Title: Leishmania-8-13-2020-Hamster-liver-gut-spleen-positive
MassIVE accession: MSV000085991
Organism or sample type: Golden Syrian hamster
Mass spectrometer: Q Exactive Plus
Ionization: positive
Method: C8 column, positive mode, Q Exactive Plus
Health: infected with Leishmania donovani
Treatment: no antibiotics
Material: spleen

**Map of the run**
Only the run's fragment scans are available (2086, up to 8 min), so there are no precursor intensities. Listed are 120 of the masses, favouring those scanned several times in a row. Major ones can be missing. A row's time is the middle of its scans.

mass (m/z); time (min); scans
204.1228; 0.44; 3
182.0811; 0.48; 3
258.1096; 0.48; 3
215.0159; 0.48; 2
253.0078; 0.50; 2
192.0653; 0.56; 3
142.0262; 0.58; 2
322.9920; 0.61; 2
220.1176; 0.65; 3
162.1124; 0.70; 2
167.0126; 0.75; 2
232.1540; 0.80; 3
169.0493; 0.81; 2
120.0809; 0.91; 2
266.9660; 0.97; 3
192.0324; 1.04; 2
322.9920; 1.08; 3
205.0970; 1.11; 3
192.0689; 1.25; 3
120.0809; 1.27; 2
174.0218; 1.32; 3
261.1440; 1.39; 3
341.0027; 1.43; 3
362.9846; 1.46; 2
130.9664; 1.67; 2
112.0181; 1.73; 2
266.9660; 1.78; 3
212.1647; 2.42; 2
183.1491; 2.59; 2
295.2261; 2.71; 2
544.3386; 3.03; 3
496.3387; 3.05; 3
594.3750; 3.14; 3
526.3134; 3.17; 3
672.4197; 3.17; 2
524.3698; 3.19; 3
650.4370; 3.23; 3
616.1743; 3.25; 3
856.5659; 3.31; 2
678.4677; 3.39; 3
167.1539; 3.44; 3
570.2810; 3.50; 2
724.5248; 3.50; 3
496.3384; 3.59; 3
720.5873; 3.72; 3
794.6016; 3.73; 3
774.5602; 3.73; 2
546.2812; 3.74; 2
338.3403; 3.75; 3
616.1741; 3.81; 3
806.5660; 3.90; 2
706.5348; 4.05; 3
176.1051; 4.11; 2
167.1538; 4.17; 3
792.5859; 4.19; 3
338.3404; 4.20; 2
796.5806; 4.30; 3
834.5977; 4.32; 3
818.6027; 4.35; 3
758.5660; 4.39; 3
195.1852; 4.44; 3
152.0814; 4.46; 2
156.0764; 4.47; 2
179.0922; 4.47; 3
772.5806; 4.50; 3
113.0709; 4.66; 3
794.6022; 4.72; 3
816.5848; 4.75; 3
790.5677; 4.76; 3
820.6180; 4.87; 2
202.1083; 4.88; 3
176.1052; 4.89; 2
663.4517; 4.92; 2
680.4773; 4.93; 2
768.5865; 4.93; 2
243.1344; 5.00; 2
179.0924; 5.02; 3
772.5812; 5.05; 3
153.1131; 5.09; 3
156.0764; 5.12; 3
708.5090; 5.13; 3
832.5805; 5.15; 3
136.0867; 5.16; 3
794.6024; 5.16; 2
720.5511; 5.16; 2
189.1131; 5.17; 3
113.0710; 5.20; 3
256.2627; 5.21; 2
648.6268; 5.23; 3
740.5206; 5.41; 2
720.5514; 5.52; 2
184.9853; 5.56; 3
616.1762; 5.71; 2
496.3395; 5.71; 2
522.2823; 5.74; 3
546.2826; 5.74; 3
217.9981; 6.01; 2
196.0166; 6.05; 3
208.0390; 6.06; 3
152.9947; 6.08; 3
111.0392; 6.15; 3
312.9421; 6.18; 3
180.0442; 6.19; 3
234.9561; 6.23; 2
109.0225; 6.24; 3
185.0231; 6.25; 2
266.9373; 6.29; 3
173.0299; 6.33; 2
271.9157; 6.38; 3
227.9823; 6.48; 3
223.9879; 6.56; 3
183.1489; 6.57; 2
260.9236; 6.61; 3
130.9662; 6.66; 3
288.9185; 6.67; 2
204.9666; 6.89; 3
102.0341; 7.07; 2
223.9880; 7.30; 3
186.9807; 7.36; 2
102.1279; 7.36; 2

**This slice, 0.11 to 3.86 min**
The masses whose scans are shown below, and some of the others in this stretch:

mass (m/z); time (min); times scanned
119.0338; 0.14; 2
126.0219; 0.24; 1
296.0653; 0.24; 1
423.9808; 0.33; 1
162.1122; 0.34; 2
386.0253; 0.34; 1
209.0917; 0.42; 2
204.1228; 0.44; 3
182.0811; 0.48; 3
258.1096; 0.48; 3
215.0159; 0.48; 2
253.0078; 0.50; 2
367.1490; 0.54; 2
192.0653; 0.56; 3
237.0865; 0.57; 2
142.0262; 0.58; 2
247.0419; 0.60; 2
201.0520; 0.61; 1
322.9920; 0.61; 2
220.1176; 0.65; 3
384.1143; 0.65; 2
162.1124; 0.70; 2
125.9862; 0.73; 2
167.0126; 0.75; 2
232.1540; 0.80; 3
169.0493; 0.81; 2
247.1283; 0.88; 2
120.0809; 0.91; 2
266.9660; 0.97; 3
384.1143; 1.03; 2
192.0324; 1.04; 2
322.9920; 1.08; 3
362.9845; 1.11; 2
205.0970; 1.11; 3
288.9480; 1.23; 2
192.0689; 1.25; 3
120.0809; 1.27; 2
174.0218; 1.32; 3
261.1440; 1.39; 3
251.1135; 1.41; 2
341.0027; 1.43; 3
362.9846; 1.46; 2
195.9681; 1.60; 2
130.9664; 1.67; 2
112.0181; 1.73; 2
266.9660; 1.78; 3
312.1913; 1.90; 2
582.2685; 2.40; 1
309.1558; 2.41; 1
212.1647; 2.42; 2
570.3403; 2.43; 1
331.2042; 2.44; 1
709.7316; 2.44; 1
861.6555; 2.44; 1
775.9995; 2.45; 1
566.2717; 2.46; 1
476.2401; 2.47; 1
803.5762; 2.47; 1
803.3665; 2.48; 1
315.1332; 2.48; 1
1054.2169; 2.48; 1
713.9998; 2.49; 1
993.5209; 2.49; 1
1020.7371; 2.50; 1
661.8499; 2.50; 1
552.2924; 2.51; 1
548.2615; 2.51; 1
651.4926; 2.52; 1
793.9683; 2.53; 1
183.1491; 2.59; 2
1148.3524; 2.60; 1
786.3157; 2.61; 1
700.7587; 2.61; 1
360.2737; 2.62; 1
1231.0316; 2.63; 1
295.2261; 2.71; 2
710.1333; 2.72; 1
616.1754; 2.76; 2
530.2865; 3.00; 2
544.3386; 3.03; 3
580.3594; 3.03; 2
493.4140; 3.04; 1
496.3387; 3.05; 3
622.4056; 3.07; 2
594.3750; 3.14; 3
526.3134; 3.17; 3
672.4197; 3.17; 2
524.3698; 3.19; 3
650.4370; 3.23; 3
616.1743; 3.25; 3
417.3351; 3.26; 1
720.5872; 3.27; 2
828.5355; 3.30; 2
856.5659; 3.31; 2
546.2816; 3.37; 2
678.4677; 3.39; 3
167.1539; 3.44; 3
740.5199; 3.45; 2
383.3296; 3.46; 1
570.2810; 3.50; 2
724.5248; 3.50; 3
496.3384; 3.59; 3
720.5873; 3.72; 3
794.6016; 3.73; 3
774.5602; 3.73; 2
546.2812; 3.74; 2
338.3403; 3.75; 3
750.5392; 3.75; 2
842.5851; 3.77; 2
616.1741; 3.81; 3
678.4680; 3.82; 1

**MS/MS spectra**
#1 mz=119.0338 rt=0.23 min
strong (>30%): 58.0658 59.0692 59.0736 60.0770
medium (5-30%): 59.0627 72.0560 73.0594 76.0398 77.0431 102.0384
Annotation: Ion formula C4H7O4+; adduct and structure open. This scan alone may not settle the call.

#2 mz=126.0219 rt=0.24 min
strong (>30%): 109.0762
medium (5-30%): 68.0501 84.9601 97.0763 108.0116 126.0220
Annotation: Best ion formula, uncertain: C2H8NO3S+. This scan alone may not settle the call. Much of the strong signal is not assigned to this ion.

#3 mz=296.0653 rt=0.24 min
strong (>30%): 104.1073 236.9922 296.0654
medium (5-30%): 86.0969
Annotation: Likely Glycero-3-phosphocholine, C[N+](C)(C)CCOP(=O)([O-])OCC(O)CO (C8H20NO6P, [M+K]+). (p = 0.87). Class: Glycerophospholipids.
Peaks:
86.0969 C5H12N+
104.1073 C5H14NO+ choline
236.9922 C5H11KO6P+ from *CCOP(=O)([O-])OCC(O)CO
296.0654 C8H20KNO6P+ (precursor)
Possible structures for C8H20NO6P [M+K]+ (probability):
Glycero-3-phosphocholine, C[N+](C)(C)CCOP(=O)([O-])OCC(O)CO, p=0.87
not listed, p=0.13

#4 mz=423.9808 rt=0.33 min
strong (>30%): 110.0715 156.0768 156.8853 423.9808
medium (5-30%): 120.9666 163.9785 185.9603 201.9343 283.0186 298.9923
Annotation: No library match. No confident formula. Fragments with one fitting formula: 156.0768 C6H10N3O2+, 110.0715 C5H8N3+. Often a marker: 110.0715 (histidine immonium); isomers are possible.

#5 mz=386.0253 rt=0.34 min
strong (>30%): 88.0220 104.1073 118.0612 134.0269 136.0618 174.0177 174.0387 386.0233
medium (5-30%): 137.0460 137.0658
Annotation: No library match. No confident formula. Fragments with one fitting formula: 104.1073 C5H14NO+. Often a marker: 104.1073 (choline); isomers are possible.

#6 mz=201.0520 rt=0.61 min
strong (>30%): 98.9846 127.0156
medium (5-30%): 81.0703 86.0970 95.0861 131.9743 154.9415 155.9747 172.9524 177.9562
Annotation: Best ion formula, uncertain: C5H14O6P+. (p = 0.65).
Peaks:
98.9846 H4O4P+ loss of C5H10O2
127.0156 C2H8O4P+ loss of C3H6O2

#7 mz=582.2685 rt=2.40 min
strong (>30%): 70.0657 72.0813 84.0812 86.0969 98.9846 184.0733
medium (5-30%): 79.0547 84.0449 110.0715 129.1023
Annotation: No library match. No confident formula. Fragments with one fitting formula: 110.0715 C5H8N3+, 86.0969 C5H12N+, 84.0812 C5H10N+, 84.0449 C4H6NO+, 79.0547 C6H7+, 72.0813 C4H10N+, 70.0657 C4H8N+. Often a marker: 110.0715 (histidine immonium), 84.0812 (lysine or pipecolate immonium), 84.0449 (glutamate or glutamine fragment); isomers are possible.

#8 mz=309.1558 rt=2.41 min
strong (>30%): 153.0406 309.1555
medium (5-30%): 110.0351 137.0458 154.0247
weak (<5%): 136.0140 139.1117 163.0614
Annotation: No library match. Ranked ion formulas (unconfirmed): C14H21N4O4+ 0.63. Top candidate: [M+H]+ of C14H20N4O4. Under C14H21N4O4+: fragments: 163.0614 C7H7N4O+, 154.0247 C5H4N3O3+, 153.0406 C5H5N4O2+, 139.1117 C9H15O+, 137.0458 C5H5N4O+, 110.0351 C4H4N3O+.

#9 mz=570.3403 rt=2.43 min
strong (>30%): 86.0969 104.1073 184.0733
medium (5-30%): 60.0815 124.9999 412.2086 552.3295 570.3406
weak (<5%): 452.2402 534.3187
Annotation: Tentatively the lipid LPC 18:1;O3 (C26H52NO10P, [M+H]+). (p = 0.94).
Peaks:
60.0815 C3H10N+
86.0969 C5H12N+
104.1073 C5H14NO+
124.9999 C2H6O4P+
184.0733 C5H15NO4P+
412.2086 C17H35NO8P+ loss of C9H18O2
452.2402 C20H39NO8P+ loss of C6H14O2
534.3187 C26H49NO8P+ loss of 2 H2O
552.3295 C26H51NO9P+ loss of H2O
570.3406 C26H53NO10P+ (precursor)

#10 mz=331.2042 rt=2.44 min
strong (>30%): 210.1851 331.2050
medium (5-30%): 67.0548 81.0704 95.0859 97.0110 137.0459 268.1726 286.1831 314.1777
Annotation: Likely formula C16H30N2O3S ([M+H]+, ion C16H31N2O3S+). (p = 0.83).
Peaks:
67.0548 C5H7+
81.0704 C6H9+
95.0859 C7H11+
97.0110 C5H5S+
210.1851 C13H24NO+ loss of C3H7NO2S
268.1726 C15H26NOS+ loss of CH5NO2
286.1831 C15H28NO2S+ loss of CH3NO
314.1777 C16H28NO3S+ loss of NH3
331.2050 C16H31N2O3S+ (precursor)

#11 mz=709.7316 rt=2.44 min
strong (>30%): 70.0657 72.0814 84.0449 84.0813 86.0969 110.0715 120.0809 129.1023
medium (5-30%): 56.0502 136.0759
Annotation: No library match. Ranked ion formulas (unconfirmed): C49H93N2+ 0.12. Fragments with one fitting formula: 120.0809 C8H10N+, 110.0715 C5H8N3+, 86.0969 C5H12N+, 84.0813 C5H10N+, 84.0449 C4H6NO+, 72.0814 C4H10N+, 70.0657 C4H8N+, 56.0502 C3H6N+. Often a marker: 120.0809 (phenylalanine immonium), 110.0715 (histidine immonium), 86.0969 (leucine or isoleucine immonium); isomers are possible.

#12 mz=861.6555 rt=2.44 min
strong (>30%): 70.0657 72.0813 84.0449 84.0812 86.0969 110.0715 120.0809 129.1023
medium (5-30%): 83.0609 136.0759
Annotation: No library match. No confident formula. Fragments with one fitting formula: 120.0809 C8H10N+, 110.0715 C5H8N3+, 86.0969 C5H12N+, 84.0812 C5H10N+, 84.0449 C4H6NO+, 83.0609 C4H7N2+, 72.0813 C4H10N+, 70.0657 C4H8N+. Often a marker: 120.0809 (phenylalanine immonium), 110.0715 (histidine immonium), 86.0969 (leucine or isoleucine immonium); isomers are possible.

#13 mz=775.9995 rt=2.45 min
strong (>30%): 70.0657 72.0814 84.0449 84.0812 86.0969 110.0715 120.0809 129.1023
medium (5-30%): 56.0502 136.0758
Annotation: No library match. No confident formula. Fragments with one fitting formula: 120.0809 C8H10N+, 110.0715 C5H8N3+, 86.0969 C5H12N+, 84.0812 C5H10N+, 84.0449 C4H6NO+, 72.0814 C4H10N+, 70.0657 C4H8N+, 56.0502 C3H6N+. Often a marker: 120.0809 (phenylalanine immonium), 110.0715 (histidine immonium), 86.0969 (leucine or isoleucine immonium); isomers are possible.

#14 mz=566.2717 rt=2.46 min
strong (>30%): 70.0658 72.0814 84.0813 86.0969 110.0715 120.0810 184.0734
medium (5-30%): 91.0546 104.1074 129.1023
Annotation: Best ion formula, uncertain: C25H45NO11P+. This ion alone may not settle the call. (p = 0.68).
Peaks:
70.0658 C4H8N+
72.0814 C4H10N+
84.0813 C5H10N+
86.0969 C5H12N+
91.0546 C7H7+
104.1074 C5H14NO+
120.0810 C8H10N+
184.0734 C5H15NO4P+

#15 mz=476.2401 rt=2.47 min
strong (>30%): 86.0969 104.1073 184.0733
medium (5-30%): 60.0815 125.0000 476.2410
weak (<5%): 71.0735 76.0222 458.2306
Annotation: Best ion formula, uncertain: C20H40NNaO8P+. This ion alone may not settle the call. (p = 0.52).
Peaks:
60.0815 C3H10N+
86.0969 C5H12N+
104.1073 C5H14NO+
458.2306 C20H38NNaO7P+ loss of H2O
476.2410 C20H40NNaO8P+ (precursor)

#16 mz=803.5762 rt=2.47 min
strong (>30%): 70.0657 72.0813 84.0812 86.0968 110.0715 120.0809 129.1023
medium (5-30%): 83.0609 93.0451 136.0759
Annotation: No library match. No confident formula. Fragments with one fitting formula: 120.0809 C8H10N+, 110.0715 C5H8N3+, 93.0451 C5H5N2+, 86.0968 C5H12N+, 84.0812 C5H10N+, 83.0609 C4H7N2+, 72.0813 C4H10N+, 70.0657 C4H8N+. Often a marker: 120.0809 (phenylalanine immonium), 110.0715 (histidine immonium), 86.0968 (leucine or isoleucine immonium); isomers are possible.

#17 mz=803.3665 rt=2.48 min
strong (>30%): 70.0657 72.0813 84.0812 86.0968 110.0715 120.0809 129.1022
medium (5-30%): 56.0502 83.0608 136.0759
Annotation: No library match. No confident formula. Fragments with one fitting formula: 120.0809 C8H10N+, 110.0715 C5H8N3+, 86.0968 C5H12N+, 84.0812 C5H10N+, 83.0608 C4H7N2+, 72.0813 C4H10N+, 70.0657 C4H8N+, 56.0502 C3H6N+. Often a marker: 120.0809 (phenylalanine immonium), 110.0715 (histidine immonium), 86.0968 (leucine or isoleucine immonium); isomers are possible.

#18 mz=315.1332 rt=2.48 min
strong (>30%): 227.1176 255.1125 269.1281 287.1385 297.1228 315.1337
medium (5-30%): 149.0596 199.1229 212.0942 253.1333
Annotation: Tentatively C=CC1=C(C)C(=O)NC1=Cc1[nH]c(C=O)c(CCC(=O)O)c1C or a related isomer (C17H18N2O4, [M+H]+). (p = 0.52). Class: Tetrapyrroles and derivatives.
Peaks:
149.0596 C9H9O2+ loss of C8H10N2O2
199.1229 C13H15N2+ loss of C4H4O4
212.0942 C13H12N2O+•
227.1176 C14H15N2O+ loss of C3H4O3
253.1333 C16H17N2O+ loss of CH2O3
255.1125 C15H15N2O2+ loss of C2H4O2
269.1281 C16H17N2O2+ loss of CH2O2
287.1385 C16H19N2O3+ loss of CO
297.1228 C17H17N2O3+ loss of H2O
315.1337 C17H19N2O4+ (precursor)
Possible structures for C17H18N2O4 [M+H]+ (probability):
C=CC1=C(C)C(=O)NC1=Cc1[nH]c(C=O)c(CCC(=O)O)c1C, p=0.41
C=CC1=C(C)C(=Cc2[nH]c(C=O)c(CCC(=O)O)c2C)NC1=O, p=0.23
not listed, p=0.36

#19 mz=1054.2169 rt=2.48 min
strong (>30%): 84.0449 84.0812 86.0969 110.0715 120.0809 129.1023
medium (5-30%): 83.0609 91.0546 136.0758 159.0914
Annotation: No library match. No confident formula. Fragments with one fitting formula: 159.0914 C10H11N2+, 120.0809 C8H10N+, 110.0715 C5H8N3+, 91.0546 C7H7+, 86.0969 C5H12N+, 84.0812 C5H10N+, 84.0449 C4H6NO+, 83.0609 C4H7N2+. Often a marker: 120.0809 (phenylalanine immonium), 110.0715 (histidine immonium), 86.0969 (leucine or isoleucine immonium); isomers are possible.

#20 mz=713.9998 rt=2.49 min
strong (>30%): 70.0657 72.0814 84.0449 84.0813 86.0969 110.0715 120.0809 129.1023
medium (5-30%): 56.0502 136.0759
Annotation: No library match. No confident formula. Fragments with one fitting formula: 120.0809 C8H10N+, 110.0715 C5H8N3+, 86.0969 C5H12N+, 84.0813 C5H10N+, 84.0449 C4H6NO+, 72.0814 C4H10N+, 70.0657 C4H8N+, 56.0502 C3H6N+. Often a marker: 120.0809 (phenylalanine immonium), 110.0715 (histidine immonium), 86.0969 (leucine or isoleucine immonium); isomers are possible.

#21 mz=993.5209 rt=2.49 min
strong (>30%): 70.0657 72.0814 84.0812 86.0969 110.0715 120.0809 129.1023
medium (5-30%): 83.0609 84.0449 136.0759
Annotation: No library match. No confident formula. Fragments with one fitting formula: 120.0809 C8H10N+, 110.0715 C5H8N3+, 86.0969 C5H12N+, 84.0812 C5H10N+, 84.0449 C4H6NO+, 83.0609 C4H7N2+, 72.0814 C4H10N+, 70.0657 C4H8N+. Often a marker: 120.0809 (phenylalanine immonium), 110.0715 (histidine immonium), 86.0969 (leucine or isoleucine immonium); isomers are possible.

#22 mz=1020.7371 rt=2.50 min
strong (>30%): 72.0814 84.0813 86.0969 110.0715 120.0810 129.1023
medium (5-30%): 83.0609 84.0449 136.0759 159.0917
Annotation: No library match. No confident formula. Fragments with one fitting formula: 159.0917 C10H11N2+, 120.0810 C8H10N+, 110.0715 C5H8N3+, 86.0969 C5H12N+, 84.0813 C5H10N+, 84.0449 C4H6NO+, 83.0609 C4H7N2+, 72.0814 C4H10N+. Often a marker: 120.0810 (phenylalanine immonium), 110.0715 (histidine immonium), 86.0969 (leucine or isoleucine immonium); isomers are possible.

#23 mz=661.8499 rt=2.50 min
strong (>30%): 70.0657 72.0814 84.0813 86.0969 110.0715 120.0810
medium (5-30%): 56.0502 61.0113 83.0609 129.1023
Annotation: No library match. No confident formula. Fragments with one fitting formula: 120.0810 C8H10N+, 110.0715 C5H8N3+, 86.0969 C5H12N+, 84.0813 C5H10N+, 83.0609 C4H7N2+, 72.0814 C4H10N+, 70.0657 C4H8N+, 56.0502 C3H6N+. Often a marker: 120.0810 (phenylalanine immonium), 110.0715 (histidine immonium), 86.0969 (leucine or isoleucine immonium); isomers are possible.

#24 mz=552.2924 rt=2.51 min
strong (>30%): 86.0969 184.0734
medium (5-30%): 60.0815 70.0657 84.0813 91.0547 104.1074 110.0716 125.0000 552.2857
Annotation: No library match. Ranked ion formulas (unconfirmed): C30H43NNaO7+ 0.12. Fragments with one fitting formula: 104.1074 C5H14NO+, 91.0547 C7H7+, 86.0969 C5H12N+, 84.0813 C5H10N+, 70.0657 C4H8N+, 60.0815 C3H10N+. Often a marker: 104.1074 (choline); isomers are possible.

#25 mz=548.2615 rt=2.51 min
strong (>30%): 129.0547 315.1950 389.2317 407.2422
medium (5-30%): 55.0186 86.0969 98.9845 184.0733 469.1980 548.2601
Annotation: Best ion formula, uncertain: C25H43NO10P+. (p = 0.75).
Peaks:
55.0186 C3H3O+
86.0969 C5H12N+
98.9845 H4O4P+
129.0547 C6H9O3+
184.0733 C5H15NO4P+
407.2422 C23H35O6+ loss of C2H8NO4P
469.1980 C23H34O8P+
548.2601 C25H43NO10P+ (precursor)

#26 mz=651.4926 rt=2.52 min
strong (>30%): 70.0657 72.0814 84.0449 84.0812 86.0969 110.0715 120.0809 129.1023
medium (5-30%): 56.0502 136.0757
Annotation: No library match. Ranked ion formulas (unconfirmed): C37H67N2O7+ 0.50. Fragments with one fitting formula: 120.0809 C8H10N+, 110.0715 C5H8N3+, 86.0969 C5H12N+, 84.0812 C5H10N+, 84.0449 C4H6NO+, 72.0814 C4H10N+, 70.0657 C4H8N+, 56.0502 C3H6N+. Often a marker: 120.0809 (phenylalanine immonium), 110.0715 (histidine immonium), 84.0812 (lysine or pipecolate immonium); isomers are possible.

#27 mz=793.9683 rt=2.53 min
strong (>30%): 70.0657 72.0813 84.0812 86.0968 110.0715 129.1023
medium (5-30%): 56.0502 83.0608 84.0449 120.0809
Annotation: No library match. No confident formula. Fragments with one fitting formula: 120.0809 C8H10N+, 110.0715 C5H8N3+, 86.0968 C5H12N+, 84.0812 C5H10N+, 84.0449 C4H6NO+, 83.0608 C4H7N2+, 72.0813 C4H10N+, 70.0657 C4H8N+, 56.0502 C3H6N+. Often a marker: 120.0809 (phenylalanine immonium), 110.0715 (histidine immonium), 86.0968 (leucine or isoleucine immonium); isomers are possible.

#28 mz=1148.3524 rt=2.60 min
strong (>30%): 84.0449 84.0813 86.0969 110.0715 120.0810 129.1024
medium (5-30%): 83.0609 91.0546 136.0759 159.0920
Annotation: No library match. No confident formula. Fragments with one fitting formula: 159.0920 C10H11N2+, 120.0810 C8H10N+, 110.0715 C5H8N3+, 91.0546 C7H7+, 86.0969 C5H12N+, 84.0813 C5H10N+, 84.0449 C4H6NO+, 83.0609 C4H7N2+. Often a marker: 120.0810 (phenylalanine immonium), 110.0715 (histidine immonium), 84.0813 (lysine or pipecolate immonium); isomers are possible.

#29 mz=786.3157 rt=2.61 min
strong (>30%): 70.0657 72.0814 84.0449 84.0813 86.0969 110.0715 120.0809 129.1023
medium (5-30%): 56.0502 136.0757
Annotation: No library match. No confident formula. Fragments with one fitting formula: 120.0809 C8H10N+, 110.0715 C5H8N3+, 86.0969 C5H12N+, 84.0813 C5H10N+, 84.0449 C4H6NO+, 72.0814 C4H10N+, 70.0657 C4H8N+, 56.0502 C3H6N+. Often a marker: 120.0809 (phenylalanine immonium), 110.0715 (histidine immonium), 84.0813 (lysine or pipecolate immonium); isomers are possible.

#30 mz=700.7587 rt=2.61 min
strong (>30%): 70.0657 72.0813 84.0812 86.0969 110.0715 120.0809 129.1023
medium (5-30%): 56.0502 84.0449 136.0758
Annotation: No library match. No confident formula. Fragments with one fitting formula: 120.0809 C8H10N+, 110.0715 C5H8N3+, 86.0969 C5H12N+, 84.0812 C5H10N+, 84.0449 C4H6NO+, 72.0813 C4H10N+, 70.0657 C4H8N+, 56.0502 C3H6N+. Often a marker: 120.0809 (phenylalanine immonium), 110.0715 (histidine immonium), 84.0812 (lysine or pipecolate immonium); isomers are possible.

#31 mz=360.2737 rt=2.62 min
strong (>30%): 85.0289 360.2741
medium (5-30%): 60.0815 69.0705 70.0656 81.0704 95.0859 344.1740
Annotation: Fragments are those of a acylcarnitine. Mass fits CAR 12:0;O, C19H37NO5, as [M+H]+.
Peaks:
60.0815 C3H10N+
69.0705 C5H9+
70.0656 C4H8N+
81.0704 C6H9+
85.0289 C4H5O2+
95.0859 C7H11+
360.2741 C19H38NO5+ (precursor)

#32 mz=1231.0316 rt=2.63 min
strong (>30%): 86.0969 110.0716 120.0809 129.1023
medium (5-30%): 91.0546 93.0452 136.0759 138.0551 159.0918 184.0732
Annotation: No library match. No confident formula. Fragments with one fitting formula: 159.0918 C10H11N2+, 120.0809 C8H10N+, 110.0716 C5H8N3+, 93.0452 C5H5N2+, 91.0546 C7H7+, 86.0969 C5H12N+. Often a marker: 159.0918 (tryptophan immonium), 120.0809 (phenylalanine immonium), 110.0716 (histidine immonium); isomers are possible.

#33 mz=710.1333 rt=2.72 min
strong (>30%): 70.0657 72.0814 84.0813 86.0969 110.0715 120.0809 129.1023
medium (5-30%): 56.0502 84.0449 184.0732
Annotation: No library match. No confident formula. Fragments with one fitting formula: 120.0809 C8H10N+, 110.0715 C5H8N3+, 86.0969 C5H12N+, 84.0813 C5H10N+, 84.0449 C4H6NO+, 72.0814 C4H10N+, 70.0657 C4H8N+, 56.0502 C3H6N+. Often a marker: 120.0809 (phenylalanine immonium), 110.0715 (histidine immonium), 84.0813 (lysine or pipecolate immonium); isomers are possible.

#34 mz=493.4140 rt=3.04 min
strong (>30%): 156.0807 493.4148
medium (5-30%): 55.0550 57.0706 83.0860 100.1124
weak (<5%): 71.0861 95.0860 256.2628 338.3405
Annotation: Likely formula C33H53N2O ([M]+, ion C33H53N2O+). (p = 0.85). Class: Pyridines and derivatives.
Peaks:
55.0550 C4H7+
57.0706 C4H9+
71.0861 C5H11+
83.0860 C6H11+
95.0860 C7H11+
100.1124 C6H14N+
156.0807 C11H10N+
256.2628 C16H34NO+
493.4148 C33H53N2O+ (precursor)

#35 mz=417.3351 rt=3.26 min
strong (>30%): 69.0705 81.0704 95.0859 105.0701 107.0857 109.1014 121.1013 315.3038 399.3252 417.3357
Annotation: Ion formula C27H45O3+; adduct and structure open. (p = 1.00).
Peaks:
69.0705 C5H9+
81.0704 C6H9+
95.0859 C7H11+
105.0701 C8H9+
107.0857 C8H11+
109.1014 C8H13+
121.1013 C9H13+
315.3038 C23H39+ loss of C4H6O3
399.3252 C27H43O2+ loss of H2O
417.3357 C27H45O3+ (precursor)

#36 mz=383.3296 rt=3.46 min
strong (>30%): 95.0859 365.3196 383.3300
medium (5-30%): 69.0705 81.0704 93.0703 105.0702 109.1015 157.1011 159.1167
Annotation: Ion formula C27H43O+; adduct and structure open. (p = 1.00). Class: Steroids and steroid derivatives.
Peaks:
69.0705 C5H9+
81.0704 C6H9+
93.0703 C7H9+
95.0859 C7H11+
105.0702 C8H9+
109.1015 C8H13+
157.1011 C12H13+
159.1167 C12H15+
365.3196 C27H41+ loss of H2O
383.3300 C27H43O+ (precursor)

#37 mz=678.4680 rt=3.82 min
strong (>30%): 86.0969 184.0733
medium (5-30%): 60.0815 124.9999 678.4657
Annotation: Ion formula C35H69NO9P+; adduct and structure open. (p = 0.98). Class: Glycerophospholipids.
Peaks:
60.0815 C3H10N+
86.0969 C5H12N+
124.9999 C2H6O4P+
184.0733 C5H15NO4P+
678.4657 C35H69NO9P+ (precursor)

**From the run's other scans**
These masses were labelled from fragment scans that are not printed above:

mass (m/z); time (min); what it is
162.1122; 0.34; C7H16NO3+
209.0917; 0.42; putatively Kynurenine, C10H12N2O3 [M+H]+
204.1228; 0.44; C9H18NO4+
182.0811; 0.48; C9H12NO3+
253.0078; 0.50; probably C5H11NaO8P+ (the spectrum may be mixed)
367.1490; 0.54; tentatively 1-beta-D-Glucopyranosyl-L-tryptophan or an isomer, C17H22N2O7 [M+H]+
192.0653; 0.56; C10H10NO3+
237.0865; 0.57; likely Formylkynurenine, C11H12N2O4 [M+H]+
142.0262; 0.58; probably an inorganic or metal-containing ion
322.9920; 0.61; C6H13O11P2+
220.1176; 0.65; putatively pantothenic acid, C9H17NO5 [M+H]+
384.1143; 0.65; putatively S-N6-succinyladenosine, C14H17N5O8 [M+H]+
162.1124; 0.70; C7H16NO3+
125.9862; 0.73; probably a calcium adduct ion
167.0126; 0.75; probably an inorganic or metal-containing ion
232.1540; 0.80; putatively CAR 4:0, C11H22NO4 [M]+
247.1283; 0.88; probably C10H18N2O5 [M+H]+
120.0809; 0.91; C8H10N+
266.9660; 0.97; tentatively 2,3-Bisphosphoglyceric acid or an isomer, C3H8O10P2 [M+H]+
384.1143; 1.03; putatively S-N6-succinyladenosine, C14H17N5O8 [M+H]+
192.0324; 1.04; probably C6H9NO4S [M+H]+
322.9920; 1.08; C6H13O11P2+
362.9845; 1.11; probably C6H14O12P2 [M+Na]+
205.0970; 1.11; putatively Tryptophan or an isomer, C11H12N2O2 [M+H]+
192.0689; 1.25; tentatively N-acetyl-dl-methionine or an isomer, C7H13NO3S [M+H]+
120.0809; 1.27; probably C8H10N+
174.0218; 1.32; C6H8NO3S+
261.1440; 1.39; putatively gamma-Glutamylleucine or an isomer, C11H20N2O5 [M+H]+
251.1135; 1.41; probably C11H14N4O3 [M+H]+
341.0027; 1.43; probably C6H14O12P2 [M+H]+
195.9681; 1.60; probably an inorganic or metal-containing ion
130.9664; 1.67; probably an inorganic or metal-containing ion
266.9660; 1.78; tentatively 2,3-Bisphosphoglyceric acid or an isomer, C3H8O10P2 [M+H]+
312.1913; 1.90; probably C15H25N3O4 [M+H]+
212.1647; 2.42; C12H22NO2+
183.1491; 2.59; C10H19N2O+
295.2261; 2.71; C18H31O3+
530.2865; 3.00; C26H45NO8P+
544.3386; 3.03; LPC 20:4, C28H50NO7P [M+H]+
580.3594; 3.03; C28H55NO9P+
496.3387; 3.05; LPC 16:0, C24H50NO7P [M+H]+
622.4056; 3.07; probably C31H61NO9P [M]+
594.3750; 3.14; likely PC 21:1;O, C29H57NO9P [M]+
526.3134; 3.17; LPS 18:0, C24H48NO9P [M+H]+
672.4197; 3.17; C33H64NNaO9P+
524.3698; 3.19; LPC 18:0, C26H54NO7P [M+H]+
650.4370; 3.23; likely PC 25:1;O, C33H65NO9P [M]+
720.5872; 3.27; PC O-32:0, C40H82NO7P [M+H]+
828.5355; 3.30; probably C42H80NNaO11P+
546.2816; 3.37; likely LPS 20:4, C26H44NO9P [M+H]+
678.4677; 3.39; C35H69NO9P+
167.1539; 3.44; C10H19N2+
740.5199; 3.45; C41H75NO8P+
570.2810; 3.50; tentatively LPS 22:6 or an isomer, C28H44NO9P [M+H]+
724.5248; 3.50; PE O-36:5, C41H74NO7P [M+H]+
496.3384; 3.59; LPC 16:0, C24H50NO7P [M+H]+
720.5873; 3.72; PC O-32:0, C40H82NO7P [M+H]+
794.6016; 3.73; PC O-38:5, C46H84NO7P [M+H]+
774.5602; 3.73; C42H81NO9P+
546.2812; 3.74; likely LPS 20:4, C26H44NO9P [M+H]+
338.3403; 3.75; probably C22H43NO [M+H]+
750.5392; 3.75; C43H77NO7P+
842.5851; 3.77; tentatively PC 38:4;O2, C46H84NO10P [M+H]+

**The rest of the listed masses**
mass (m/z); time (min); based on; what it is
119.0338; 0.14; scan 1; probably C4H7O4+
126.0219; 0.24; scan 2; tentatively C2H8NO3S+ (the spectrum may be mixed)
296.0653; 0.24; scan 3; likely Glycero-3-phosphocholine, C8H20NO6P [M+K]+
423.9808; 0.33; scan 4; not assigned
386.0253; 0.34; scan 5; not assigned
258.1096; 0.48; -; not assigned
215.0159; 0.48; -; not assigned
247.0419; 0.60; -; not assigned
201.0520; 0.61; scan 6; tentatively C5H14O6P+
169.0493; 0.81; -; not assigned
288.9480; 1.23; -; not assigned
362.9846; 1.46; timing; probably [M+Na]+ of the molecule that gives 341.0027 (C6H14O12P2)
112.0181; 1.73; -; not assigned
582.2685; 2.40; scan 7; not assigned
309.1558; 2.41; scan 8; not assigned
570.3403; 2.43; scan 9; tentatively LPC 18:1;O3, C26H52NO10P [M+H]+
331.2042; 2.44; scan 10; probably C16H30N2O3S [M+H]+
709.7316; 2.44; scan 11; not assigned
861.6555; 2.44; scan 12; not assigned
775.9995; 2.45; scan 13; not assigned
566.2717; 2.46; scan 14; tentatively C25H45NO11P+
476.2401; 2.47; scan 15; tentatively C20H40NNaO8P+
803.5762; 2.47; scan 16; not assigned
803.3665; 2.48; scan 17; not assigned
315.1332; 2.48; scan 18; tentatively C=CC1=C(C)C(=O)NC1=Cc1[nH]c(C=O)c(CCC(=O)O)c1C or an isomer, C17H18N2O4 [M+H]+
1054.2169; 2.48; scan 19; not assigned
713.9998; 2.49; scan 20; not assigned
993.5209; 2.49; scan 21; not assigned
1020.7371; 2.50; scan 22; not assigned
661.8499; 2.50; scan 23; not assigned
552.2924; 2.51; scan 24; not assigned
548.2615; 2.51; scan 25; tentatively C25H43NO10P+
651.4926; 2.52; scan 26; not assigned
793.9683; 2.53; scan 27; not assigned
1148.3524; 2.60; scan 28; not assigned
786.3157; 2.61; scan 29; not assigned
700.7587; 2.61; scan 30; not assigned
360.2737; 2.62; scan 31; CAR 12:0;O, C19H37NO5 [M+H]+
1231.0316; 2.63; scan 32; not assigned
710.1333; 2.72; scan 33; not assigned
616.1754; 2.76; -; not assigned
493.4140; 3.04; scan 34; probably C33H53N2O [M]+
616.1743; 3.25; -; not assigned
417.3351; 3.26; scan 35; C27H45O3+
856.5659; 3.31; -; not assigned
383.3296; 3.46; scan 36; C27H43O+
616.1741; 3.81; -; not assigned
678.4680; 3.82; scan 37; C35H69NO9P+

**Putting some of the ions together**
- At 1.43 min, 2 masses probably come from one molecule, C6H14O12P2: 341.0027 [M+H]+ and 362.9846 [M+Na]+.